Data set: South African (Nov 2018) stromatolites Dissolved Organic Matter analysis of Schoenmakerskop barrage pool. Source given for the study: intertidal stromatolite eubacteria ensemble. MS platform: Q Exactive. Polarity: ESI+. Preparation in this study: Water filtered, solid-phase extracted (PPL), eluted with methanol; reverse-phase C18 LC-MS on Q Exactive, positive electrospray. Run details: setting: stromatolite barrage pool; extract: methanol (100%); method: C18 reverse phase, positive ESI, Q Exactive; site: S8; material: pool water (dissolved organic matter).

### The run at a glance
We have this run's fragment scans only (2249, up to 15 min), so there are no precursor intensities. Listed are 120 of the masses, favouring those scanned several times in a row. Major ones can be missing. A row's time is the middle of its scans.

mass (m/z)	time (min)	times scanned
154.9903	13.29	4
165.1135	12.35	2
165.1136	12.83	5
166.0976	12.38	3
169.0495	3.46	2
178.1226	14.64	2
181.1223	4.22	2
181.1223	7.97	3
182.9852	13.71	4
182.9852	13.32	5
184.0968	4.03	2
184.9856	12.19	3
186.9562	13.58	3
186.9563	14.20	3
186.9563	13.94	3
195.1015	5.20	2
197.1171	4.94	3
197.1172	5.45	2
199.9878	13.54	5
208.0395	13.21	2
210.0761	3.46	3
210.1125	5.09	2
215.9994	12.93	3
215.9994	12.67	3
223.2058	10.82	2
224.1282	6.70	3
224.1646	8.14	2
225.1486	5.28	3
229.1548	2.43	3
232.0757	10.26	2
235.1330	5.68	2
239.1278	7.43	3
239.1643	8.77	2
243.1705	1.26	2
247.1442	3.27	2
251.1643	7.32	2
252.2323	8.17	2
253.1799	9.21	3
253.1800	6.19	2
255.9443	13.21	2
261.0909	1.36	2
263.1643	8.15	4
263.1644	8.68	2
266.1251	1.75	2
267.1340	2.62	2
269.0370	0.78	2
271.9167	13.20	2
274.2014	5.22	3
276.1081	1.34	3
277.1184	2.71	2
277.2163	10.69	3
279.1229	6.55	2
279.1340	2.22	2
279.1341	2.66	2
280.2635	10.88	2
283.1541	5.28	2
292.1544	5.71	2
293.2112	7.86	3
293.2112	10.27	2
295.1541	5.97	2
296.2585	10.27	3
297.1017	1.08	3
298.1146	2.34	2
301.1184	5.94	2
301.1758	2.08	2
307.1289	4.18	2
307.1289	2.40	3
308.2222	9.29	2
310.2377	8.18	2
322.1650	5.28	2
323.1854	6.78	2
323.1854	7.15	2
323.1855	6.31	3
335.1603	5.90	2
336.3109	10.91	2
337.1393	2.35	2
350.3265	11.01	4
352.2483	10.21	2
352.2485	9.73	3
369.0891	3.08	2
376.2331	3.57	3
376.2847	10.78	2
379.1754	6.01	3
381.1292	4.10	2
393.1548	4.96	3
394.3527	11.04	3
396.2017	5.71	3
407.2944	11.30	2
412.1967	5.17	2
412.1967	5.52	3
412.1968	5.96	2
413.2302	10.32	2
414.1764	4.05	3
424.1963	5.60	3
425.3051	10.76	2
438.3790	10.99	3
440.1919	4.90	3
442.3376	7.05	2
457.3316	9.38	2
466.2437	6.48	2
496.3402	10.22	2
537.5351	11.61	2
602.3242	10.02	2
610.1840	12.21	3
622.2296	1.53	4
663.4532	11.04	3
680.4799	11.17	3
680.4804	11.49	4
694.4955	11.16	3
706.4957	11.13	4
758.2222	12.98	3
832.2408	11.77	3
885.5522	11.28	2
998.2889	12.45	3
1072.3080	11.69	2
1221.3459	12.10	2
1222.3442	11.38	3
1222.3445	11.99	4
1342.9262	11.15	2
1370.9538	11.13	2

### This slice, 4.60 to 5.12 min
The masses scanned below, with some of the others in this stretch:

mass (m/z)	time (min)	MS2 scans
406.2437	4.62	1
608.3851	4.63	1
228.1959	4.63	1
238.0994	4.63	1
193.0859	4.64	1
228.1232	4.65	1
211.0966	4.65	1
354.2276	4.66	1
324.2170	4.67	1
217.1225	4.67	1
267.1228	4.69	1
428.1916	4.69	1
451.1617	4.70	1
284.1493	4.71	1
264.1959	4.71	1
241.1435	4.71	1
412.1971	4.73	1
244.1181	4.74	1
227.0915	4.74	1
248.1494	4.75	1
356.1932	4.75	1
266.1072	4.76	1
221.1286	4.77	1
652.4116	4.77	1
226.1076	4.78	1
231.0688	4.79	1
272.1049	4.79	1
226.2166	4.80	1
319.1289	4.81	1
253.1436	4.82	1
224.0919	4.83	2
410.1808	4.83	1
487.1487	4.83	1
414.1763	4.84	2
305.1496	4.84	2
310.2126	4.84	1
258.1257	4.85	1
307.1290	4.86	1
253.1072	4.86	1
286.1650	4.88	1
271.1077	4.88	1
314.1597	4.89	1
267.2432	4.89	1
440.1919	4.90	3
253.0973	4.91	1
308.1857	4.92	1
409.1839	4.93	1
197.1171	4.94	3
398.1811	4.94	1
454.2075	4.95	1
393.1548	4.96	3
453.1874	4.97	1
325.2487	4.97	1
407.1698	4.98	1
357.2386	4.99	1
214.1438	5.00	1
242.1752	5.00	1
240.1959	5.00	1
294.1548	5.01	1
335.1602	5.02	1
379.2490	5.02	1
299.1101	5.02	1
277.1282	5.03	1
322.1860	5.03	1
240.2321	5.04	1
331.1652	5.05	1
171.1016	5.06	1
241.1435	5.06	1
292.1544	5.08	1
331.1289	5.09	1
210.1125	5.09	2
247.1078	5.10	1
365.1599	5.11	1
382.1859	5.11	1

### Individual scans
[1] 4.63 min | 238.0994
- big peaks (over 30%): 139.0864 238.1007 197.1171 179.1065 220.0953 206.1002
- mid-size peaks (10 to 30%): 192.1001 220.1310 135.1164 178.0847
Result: Ion formula C13H17ClNO+; adduct and structure open. A better scan would help confirm this.

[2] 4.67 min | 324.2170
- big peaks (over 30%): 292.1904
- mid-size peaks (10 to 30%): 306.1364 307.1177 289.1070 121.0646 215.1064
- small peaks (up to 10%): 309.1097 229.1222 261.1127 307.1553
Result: Ion formula probably C18H30NO4+. (p = 0.79).
Peak assignments:
  292.1904 = C17H26NO3+
  229.1222 = C15H17O2+
  121.0646 = C8H9O+

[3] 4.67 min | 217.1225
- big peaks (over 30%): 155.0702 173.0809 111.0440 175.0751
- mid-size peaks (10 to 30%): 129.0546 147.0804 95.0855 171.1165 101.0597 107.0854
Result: Ion formula probably C14H17O2+. May be an in-source fragment. (p = 0.64).
Peak assignments:
  175.0751 = C11H11O2+
  171.1165 = C13H15+
  147.0804 = C10H11O+
  111.0440 = C6H7O2+
  107.0854 = C8H11+
  101.0597 = C5H9O2+
  95.0855 = C7H11+

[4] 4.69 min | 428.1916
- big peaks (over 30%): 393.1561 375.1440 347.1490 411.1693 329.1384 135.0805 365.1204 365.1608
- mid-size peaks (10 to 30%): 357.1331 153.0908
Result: Likely formula C20H26O9 ([M+NH4]+, ion C20H30NO9+). (p = 0.94).
Peak assignments:
  375.1440 = C20H23O7+
  357.1331 = C20H21O6+
  347.1490 = C19H23O6+
  329.1384 = C19H21O5+
  153.0908 = C9H13O2+

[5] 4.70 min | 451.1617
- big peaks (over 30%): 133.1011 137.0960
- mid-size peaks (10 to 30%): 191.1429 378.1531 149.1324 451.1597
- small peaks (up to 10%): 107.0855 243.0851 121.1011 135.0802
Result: Ion formula probably C19H31O10S+. (p = 0.51).
Peak assignments:
  451.1597 = precursor
  378.1531 = C16H26O10+•
  191.1429 = C13H19O+
  149.1324 = C11H17+
  137.0960 = C9H13O+
  107.0855 = C8H11+

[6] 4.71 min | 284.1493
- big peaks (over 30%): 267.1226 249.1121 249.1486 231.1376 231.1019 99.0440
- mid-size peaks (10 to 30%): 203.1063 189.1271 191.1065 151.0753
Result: Ion formula C14H22NO5+; adduct and structure open. (p = 1.00).
Peak assignments:
  267.1226 = C14H19O5+
  249.1121 = C14H17O4+
  231.1019 = C14H15O3+
  203.1063 = C13H15O2+
  191.1065 = C12H15O2+
  189.1271 = C13H17O+
  151.0753 = C9H11O2+
  99.0440 = C5H7O2+

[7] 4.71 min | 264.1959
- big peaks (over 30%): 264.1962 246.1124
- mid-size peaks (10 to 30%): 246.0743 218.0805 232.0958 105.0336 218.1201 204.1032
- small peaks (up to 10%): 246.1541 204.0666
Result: Ion formula probably C16H26NO2+. A better scan would help confirm this.

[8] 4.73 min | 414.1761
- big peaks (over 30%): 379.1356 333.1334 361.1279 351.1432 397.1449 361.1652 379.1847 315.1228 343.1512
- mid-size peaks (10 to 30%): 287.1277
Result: Likely formula C19H24O9 ([M+NH4]+, ion C19H28NO9+). (p = 0.94).
Peak assignments:
  361.1279 = C19H21O7+
  351.1432 = C18H23O7+
  333.1334 = C18H21O6+
  315.1228 = C18H19O5+
  287.1277 = C17H19O4+

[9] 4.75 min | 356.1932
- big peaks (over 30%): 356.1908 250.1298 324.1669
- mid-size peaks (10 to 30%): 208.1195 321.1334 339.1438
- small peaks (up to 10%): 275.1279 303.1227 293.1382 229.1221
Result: Ion formula probably C14H30NO9+. A better scan would help confirm this.

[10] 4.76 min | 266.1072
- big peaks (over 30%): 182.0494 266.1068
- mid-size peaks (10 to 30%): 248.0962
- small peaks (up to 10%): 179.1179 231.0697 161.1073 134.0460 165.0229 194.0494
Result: [M+H]+ of C11H15N5OS, probably CSc1nc(NCC=C(C)CO)c2[nH]cnc2n1. (p = 0.80).
Peak assignments:
  266.1068 = precursor
  248.0962 = C11H14N5S+
  231.0697 = C11H11N4S+
  182.0494 = C6H8N5S+ (*Nc1nc(SC)nc2nc[nH]c12)
  179.1179 = C10H15N2O+
  161.1073 = C10H13N2+
Possible structures for C11H15N5OS [M+H]+ (probability):
  0.80 CSc1nc(NCC=C(C)CO)c2[nH]cnc2n1
  0.20 none of these

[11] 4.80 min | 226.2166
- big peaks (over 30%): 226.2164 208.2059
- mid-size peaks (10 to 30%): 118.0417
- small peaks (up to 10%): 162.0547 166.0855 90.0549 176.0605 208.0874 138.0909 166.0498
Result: Likely formula C14H27NO ([M+H]+, ion C14H28NO+).

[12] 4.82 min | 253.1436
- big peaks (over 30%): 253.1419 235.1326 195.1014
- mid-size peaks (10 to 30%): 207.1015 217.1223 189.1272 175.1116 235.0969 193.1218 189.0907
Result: Likely formula C14H20O4 ([M+H]+, ion C14H21O4+). (p = 0.86).
Peak assignments:
  253.1419 = precursor
  235.1326 = C14H19O3+
  217.1223 = C14H17O2+
  207.1015 = C12H15O3+
  195.1014 = C11H15O3+
  193.1218 = C12H17O2+
  189.1272 = C13H17O+
  189.0907 = C12H13O2+
  175.1116 = C12H15O+

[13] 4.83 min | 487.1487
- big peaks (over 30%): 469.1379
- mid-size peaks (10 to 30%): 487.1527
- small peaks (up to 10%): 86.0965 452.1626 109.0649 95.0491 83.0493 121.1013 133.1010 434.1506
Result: Losses from the precursor: H2O to 469.1379. Small ions: 86.0965 C5H12N+. Ranked ion formulas (unconfirmed): C27H23N2O7+, score 0.25; C25H24N2NaO7+, score 0.08.

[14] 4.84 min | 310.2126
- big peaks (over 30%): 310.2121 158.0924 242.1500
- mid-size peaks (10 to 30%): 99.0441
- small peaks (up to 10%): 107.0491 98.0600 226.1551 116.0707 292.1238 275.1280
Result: Losses from the precursor: C5H8 to 242.1500. Ranked ion formulas (unconfirmed): C16H28N3O3+, score 0.69. Assuming C16H28N3O3+: fragments: 242.1500 C11H20N3O3+, 226.1551 C11H20N3O2+, 158.0924 C6H12N3O2+, 116.0707 C5H10NO2+, 107.0491 C7H7O+, 99.0441 C5H7O2+, 98.0600 C5H8NO+.

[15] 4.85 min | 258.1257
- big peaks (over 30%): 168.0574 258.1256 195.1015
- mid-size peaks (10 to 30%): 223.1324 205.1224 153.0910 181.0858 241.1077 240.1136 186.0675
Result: Likely formula C13H20ClNO2 ([M+H]+, ion C13H21ClNO2+). (p = 0.85). Class: Benzene and substituted derivatives. A better scan would help confirm this.
Peak assignments:
  258.1256 = precursor
  186.0675 = C9H13ClNO+
  168.0574 = C9H11ClN+
  153.0910 = C9H13O2+
Possible structures for C13H20ClNO2 [M+H]+ (probability):
  0.12 CC(NC(C)(C)CO)C(O)c1ccc(Cl)cc1
  0.10 CC(NC(C)(C)CO)C(O)c1cccc(Cl)c1
  0.78 none of these

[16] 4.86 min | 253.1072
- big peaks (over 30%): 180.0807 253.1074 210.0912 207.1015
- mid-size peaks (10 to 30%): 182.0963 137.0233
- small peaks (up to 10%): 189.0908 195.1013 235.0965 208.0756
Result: Likely formula C13H16O5 ([M+H]+, ion C13H17O5+). Much of the strong signal is not assigned to this ion.

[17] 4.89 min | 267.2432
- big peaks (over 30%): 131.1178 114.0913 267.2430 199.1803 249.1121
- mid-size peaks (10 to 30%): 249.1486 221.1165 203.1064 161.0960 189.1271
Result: Likely formula C16H30N2O ([M+H]+, ion C16H31N2O+). A better scan would help confirm this. (p = 0.92).
Peak assignments:
  267.2430 = precursor
  199.1803 = C11H23N2O+
  131.1178 = C6H15N2O+
  114.0913 = C6H12NO+

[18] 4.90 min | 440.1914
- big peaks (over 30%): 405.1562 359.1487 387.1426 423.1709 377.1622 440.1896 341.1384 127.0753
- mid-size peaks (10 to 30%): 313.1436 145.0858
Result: Likely formula C21H26O9 ([M+NH4]+, ion C21H30NO9+). (p = 0.91).
Peak assignments:
  440.1896 = precursor
  387.1426 = C21H23O7+
  359.1487 = C20H23O6+
  341.1384 = C20H21O5+
  313.1436 = C19H21O4+
  145.0858 = C7H13O3+
  127.0753 = C7H11O2+

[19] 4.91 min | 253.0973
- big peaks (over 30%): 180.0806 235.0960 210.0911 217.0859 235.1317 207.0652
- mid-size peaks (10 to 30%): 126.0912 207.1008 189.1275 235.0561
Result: Ion formula C15H13N2O2+; adduct and structure open.

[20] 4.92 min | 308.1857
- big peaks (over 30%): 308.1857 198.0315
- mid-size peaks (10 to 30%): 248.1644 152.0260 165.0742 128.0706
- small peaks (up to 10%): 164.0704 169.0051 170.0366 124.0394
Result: Ion formula probably C17H26NO4+. (p = 0.79).
Peak assignments:
  308.1857 = precursor
  248.1644 = C15H22NO2+
  164.0704 = C9H10NO2+
  128.0706 = C6H10NO2+
  124.0394 = C6H6NO2+

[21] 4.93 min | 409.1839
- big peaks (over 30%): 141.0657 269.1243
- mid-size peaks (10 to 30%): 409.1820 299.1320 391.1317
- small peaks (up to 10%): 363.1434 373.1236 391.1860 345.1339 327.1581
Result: Small ions: 141.0657 C6H9N2O2+.

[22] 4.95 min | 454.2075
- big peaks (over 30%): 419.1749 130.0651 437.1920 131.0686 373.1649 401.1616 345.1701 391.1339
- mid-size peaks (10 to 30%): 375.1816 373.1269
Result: Ion formula C22H32NO9+; adduct and structure open.

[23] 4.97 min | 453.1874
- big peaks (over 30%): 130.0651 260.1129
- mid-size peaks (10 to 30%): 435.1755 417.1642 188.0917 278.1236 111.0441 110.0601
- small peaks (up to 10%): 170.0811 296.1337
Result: Losses from the precursor: H2O to 435.1755. Ranked ion formulas (unconfirmed): C21H29N2O9+, score 0.86. The first would be C21H28N2O9 as [M+H]+. Assuming C21H29N2O9+: fragments: 435.1755 C21H27N2O8+, 417.1642 C21H25N2O7+, 296.1337 C11H22NO8+, 278.1236 C11H20NO7+, 260.1129 C11H18NO6+, 188.0917 C8H14NO4+, 170.0811 C8H12NO3+, 130.0651 C9H8N+, 111.0441 C6H7O2+, 110.0601 C6H8NO+.

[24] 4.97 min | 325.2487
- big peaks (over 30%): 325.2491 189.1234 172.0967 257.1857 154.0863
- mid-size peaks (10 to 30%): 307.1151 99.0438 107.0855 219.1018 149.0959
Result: Likely formula C18H32N2O3 ([M+H]+, ion C18H33N2O3+). (p = 0.79).
Peak assignments:
  325.2491 = precursor
  257.1857 = C13H25N2O3+
  189.1234 = C8H17N2O3+
  172.0967 = C8H14NO3+
  154.0863 = C8H12NO2+
  149.0959 = C10H13O+
  107.0855 = C8H11+
  99.0438 = C5H7O2+

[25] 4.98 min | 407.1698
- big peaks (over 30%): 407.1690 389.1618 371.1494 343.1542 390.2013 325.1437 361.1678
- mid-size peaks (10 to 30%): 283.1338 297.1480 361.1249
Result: Ion formula C21H27O8+; adduct and structure open. (p = 0.94).
Peak assignments:
  407.1690 = precursor
  371.1494 = C21H23O6+
  343.1542 = C20H23O5+
  325.1437 = C20H21O4+
  297.1480 = C19H21O3+
  283.1338 = C18H19O3+

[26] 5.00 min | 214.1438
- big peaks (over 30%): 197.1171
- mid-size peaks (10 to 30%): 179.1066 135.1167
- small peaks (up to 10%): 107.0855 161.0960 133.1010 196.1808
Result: [M+NH4]+ of C11H16O3, probably Loliolide, CC1(C)CC(O)CC2(C)OC(=O)C=C12. (p = 0.77).
Peak assignments:
  197.1171 = C11H17O3+
  179.1066 = C11H15O2+
  161.0960 = C11H13O+
  135.1167 = C10H15+
  107.0855 = C8H11+
Possible structures for C11H16O3 [M+NH4]+ (probability):
  0.77 Loliolide, CC1(C)CC(O)CC2(C)OC(=O)C=C12
  0.07 8-hydroxy-5,5-dimethyl-4-oxatricyclo[5.2.1.02,6]decan-3-one, CC1(C)OC(=O)C2C3CC(O)C(C3)C21
  0.16 none of these

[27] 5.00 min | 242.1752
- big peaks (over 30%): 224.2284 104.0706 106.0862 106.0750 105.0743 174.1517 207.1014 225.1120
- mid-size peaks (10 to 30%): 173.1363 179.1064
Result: Ion formula probably C13H24NO3+.

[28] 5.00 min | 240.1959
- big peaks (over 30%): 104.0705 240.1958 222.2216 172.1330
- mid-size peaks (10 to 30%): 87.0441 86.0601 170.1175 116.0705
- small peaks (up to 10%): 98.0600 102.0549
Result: Likely formula C14H25NO2 ([M+H]+, ion C14H26NO2+). (p = 0.85).
Peak assignments:
  240.1958 = precursor
  172.1330 = C9H18NO2+
  170.1175 = C9H16NO2+
  116.0705 = C5H10NO2+
  104.0705 = C4H10NO2+
  98.0600 = C5H8NO+
  87.0441 = C4H7O2+
  86.0601 = C4H8NO+
Possible structures for C14H25NO2 [M+H]+ (probability):
  0.14 CC(C)=CCN(CC=C(C)C)CCCC(=O)O (in silico)
  0.86 none of these

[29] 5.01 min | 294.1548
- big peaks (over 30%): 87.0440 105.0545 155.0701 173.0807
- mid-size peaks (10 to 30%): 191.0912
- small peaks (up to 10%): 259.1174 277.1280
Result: [M+NH4]+ of C12H20O7; best candidate, uncertain: 3R-[3R-(3R-Hydroxybutyryloxy)-butyryloxy)buteric acid, CC(O)CC(=O)OC(C)CC(=O)OC(C)CC(=O)O. (p = 0.70). Class: Carboxylic acids and derivatives.
Peak assignments:
  259.1174 = C12H19O6+
  191.0912 = C8H15O5+
  173.0807 = C8H13O4+
  155.0701 = C8H11O3+
  105.0545 = C4H9O3+
  87.0440 = C4H7O2+
Possible structures for C12H20O7 [M+NH4]+ (probability):
  0.70 3R-[3R-(3R-Hydroxybutyryloxy)-butyryloxy)buteric acid, CC(O)CC(=O)OC(C)CC(=O)OC(C)CC(=O)O
  0.30 none of these

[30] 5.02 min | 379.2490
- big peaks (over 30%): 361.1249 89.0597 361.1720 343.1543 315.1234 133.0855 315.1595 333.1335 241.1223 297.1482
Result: Likely calcium adduct ion: CaC16H39N2O5+. (p = 0.50)

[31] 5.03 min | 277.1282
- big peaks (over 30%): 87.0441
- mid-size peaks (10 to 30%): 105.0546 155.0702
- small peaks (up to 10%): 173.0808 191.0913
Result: Appears at about the same time as scan 29, and the two masses fit one molecule, C12H20O7, as [M+NH4]+ there and [M+H]+ here. [M+H]+ of C12H20O7; best candidate, uncertain: 3R-[3R-(3R-Hydroxybutyryloxy)-butyryloxy)buteric acid, CC(O)CC(=O)OC(C)CC(=O)OC(C)CC(=O)O. (p = 0.54).
Peak assignments:
  173.0808 = C8H13O4+
  155.0702 = C8H11O3+
  105.0546 = C4H9O3+
  87.0441 = C4H7O2+
Possible structures for C12H20O7 [M+H]+ (probability):
  0.54 3R-[3R-(3R-Hydroxybutyryloxy)-butyryloxy)buteric acid, CC(O)CC(=O)OC(C)CC(=O)OC(C)CC(=O)O
  0.46 none of these

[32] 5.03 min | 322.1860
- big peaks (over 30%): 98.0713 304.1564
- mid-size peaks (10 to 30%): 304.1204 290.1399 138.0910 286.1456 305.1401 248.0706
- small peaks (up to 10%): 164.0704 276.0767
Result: Small ions: 98.0713 C4H8N3+.

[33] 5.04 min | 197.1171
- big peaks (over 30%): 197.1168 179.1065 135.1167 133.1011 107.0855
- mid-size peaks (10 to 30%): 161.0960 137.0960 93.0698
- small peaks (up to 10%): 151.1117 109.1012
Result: Comes out with scan 26, and the two masses fit one molecule, C11H16O3, as [M+NH4]+ there and [M+H]+ here. C11H16O3, seen as [M+H]+. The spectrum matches Loliolide, CC1(C)CC(O)CC2(C)OC(=O)C=C12 (MSI level 2).
Peak assignments:
  197.1168 = precursor
  179.1065 = C11H15O2+
  161.0960 = C11H13O+
  151.1117 = C10H15O+
  137.0960 = C9H13O+
  135.1167 = C10H15+
  109.1012 = C8H13+
  107.0855 = C8H11+
  93.0698 = C7H9+

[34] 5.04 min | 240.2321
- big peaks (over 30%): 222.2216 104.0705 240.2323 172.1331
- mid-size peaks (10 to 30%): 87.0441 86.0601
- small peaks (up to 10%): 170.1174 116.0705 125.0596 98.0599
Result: Ion formula probably C15H30NO+.

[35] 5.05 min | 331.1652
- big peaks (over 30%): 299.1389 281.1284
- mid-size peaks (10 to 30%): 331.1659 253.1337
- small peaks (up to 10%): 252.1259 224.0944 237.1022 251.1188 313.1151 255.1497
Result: Likely formula C18H22N2O4 ([M+H]+, ion C18H23N2O4+). (p = 0.74).
Peak assignments:
  331.1659 = precursor
  299.1389 = C17H19N2O3+
  281.1284 = C17H17N2O2+
  253.1337 = C16H17N2O+
  237.1022 = C15H13N2O+

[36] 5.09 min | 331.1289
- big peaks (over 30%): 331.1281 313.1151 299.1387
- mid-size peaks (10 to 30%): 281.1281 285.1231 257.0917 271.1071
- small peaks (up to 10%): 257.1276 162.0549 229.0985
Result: Ion formula C17H19N2O5+; adduct and structure open. A better scan would help confirm this.

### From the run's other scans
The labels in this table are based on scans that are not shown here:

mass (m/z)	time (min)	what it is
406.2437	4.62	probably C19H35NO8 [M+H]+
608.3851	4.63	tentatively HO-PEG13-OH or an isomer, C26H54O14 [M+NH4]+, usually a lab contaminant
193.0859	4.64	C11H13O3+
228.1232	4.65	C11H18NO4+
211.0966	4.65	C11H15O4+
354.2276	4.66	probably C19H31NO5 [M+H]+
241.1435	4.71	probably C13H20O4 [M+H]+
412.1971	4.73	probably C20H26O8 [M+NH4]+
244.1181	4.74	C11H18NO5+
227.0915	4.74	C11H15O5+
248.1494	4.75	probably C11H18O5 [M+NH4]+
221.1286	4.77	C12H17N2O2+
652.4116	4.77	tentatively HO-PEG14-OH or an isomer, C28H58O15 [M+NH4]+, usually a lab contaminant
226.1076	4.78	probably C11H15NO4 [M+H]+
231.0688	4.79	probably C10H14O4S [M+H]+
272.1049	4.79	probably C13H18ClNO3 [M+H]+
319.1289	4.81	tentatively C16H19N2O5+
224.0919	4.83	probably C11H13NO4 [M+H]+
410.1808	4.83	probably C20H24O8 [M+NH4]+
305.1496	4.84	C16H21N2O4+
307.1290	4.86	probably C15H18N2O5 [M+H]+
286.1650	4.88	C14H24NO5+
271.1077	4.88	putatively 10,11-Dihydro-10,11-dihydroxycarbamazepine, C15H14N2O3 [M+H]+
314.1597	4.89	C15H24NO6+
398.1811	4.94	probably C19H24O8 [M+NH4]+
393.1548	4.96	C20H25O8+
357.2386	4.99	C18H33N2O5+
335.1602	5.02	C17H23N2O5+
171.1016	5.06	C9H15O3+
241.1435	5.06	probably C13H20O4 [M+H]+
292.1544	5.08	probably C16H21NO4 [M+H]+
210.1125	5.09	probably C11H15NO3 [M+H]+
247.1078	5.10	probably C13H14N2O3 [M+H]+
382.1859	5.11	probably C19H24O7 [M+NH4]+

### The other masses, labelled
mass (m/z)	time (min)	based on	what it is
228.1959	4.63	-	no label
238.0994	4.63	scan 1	probably C13H17ClNO+
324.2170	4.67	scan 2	tentatively C18H30NO4+
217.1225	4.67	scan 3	tentatively C14H17O2+
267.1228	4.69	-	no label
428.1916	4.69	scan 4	probably C20H26O9 [M+NH4]+
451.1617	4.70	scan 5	tentatively C19H31O10S+
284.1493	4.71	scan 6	C14H22NO5+
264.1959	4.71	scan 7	tentatively C16H26NO2+
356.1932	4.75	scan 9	tentatively C14H30NO9+
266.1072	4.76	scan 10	likely CSc1nc(NCC=C(C)CO)c2[nH]cnc2n1, C11H15N5OS [M+H]+
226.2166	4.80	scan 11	probably C14H27NO [M+H]+
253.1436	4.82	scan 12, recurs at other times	probably C14H20O4 [M+H]+ (perhaps background, or a peak's tail)
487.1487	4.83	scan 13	no label
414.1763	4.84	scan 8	probably C19H24O9 [M+NH4]+
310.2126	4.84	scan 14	no label
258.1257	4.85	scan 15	probably C13H20ClNO2 [M+H]+
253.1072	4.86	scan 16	probably C13H16O5 [M+H]+ (the spectrum may be mixed)
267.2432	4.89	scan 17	probably C16H30N2O [M+H]+
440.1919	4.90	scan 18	probably C21H26O9 [M+NH4]+
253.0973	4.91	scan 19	probably C15H13N2O2+
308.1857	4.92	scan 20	tentatively C17H26NO4+
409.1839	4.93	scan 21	no label
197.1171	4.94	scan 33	putatively Loliolide, C11H16O3 [M+H]+
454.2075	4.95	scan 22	probably C22H32NO9+
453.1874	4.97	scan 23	no label
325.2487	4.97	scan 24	probably C18H32N2O3 [M+H]+
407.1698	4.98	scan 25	C21H27O8+
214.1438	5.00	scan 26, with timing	probably [M+NH4]+ of the molecule that gives 197.1171 (putatively Loliolide)
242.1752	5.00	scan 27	tentatively C13H24NO3+
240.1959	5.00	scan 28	probably C14H25NO2 [M+H]+
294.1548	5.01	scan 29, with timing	probably [M+NH4]+ of the molecule that gives 277.1282 (C12H20O7)
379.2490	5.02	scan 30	probably a calcium adduct ion
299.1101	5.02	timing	probably [M+Na]+ of the molecule that gives 277.1282 (C12H20O7)
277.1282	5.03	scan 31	tentatively 3R-[3R-(3R-Hydroxybutyryloxy)-butyryloxy)buteric acid, C12H20O7 [M+H]+
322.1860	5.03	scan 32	no label
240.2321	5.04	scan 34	tentatively C15H30NO+
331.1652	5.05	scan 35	probably C18H22N2O4 [M+H]+
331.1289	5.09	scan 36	probably C17H19N2O5+
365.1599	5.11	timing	probably [M+H]+ of the molecule that gives 382.1859 (C19H24O7)

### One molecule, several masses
- At 4.94 min, 2 masses probably come from one molecule, putatively Loliolide (C11H16O3): 197.1171 [M+H]+ and 214.1438 [M+NH4]+.
- At 5.03 min, 3 masses probably come from one molecule, tentatively 3R-[3R-(3R-Hydroxybutyryloxy)-butyryloxy)buteric acid (C12H20O7): 277.1282 [M+H]+, 299.1101 [M+Na]+ and 294.1548 [M+NH4]+.
- At 5.11 min, 2 masses probably come from one molecule, C19H24O7: 382.1859 [M+NH4]+ and 365.1599 [M+H]+.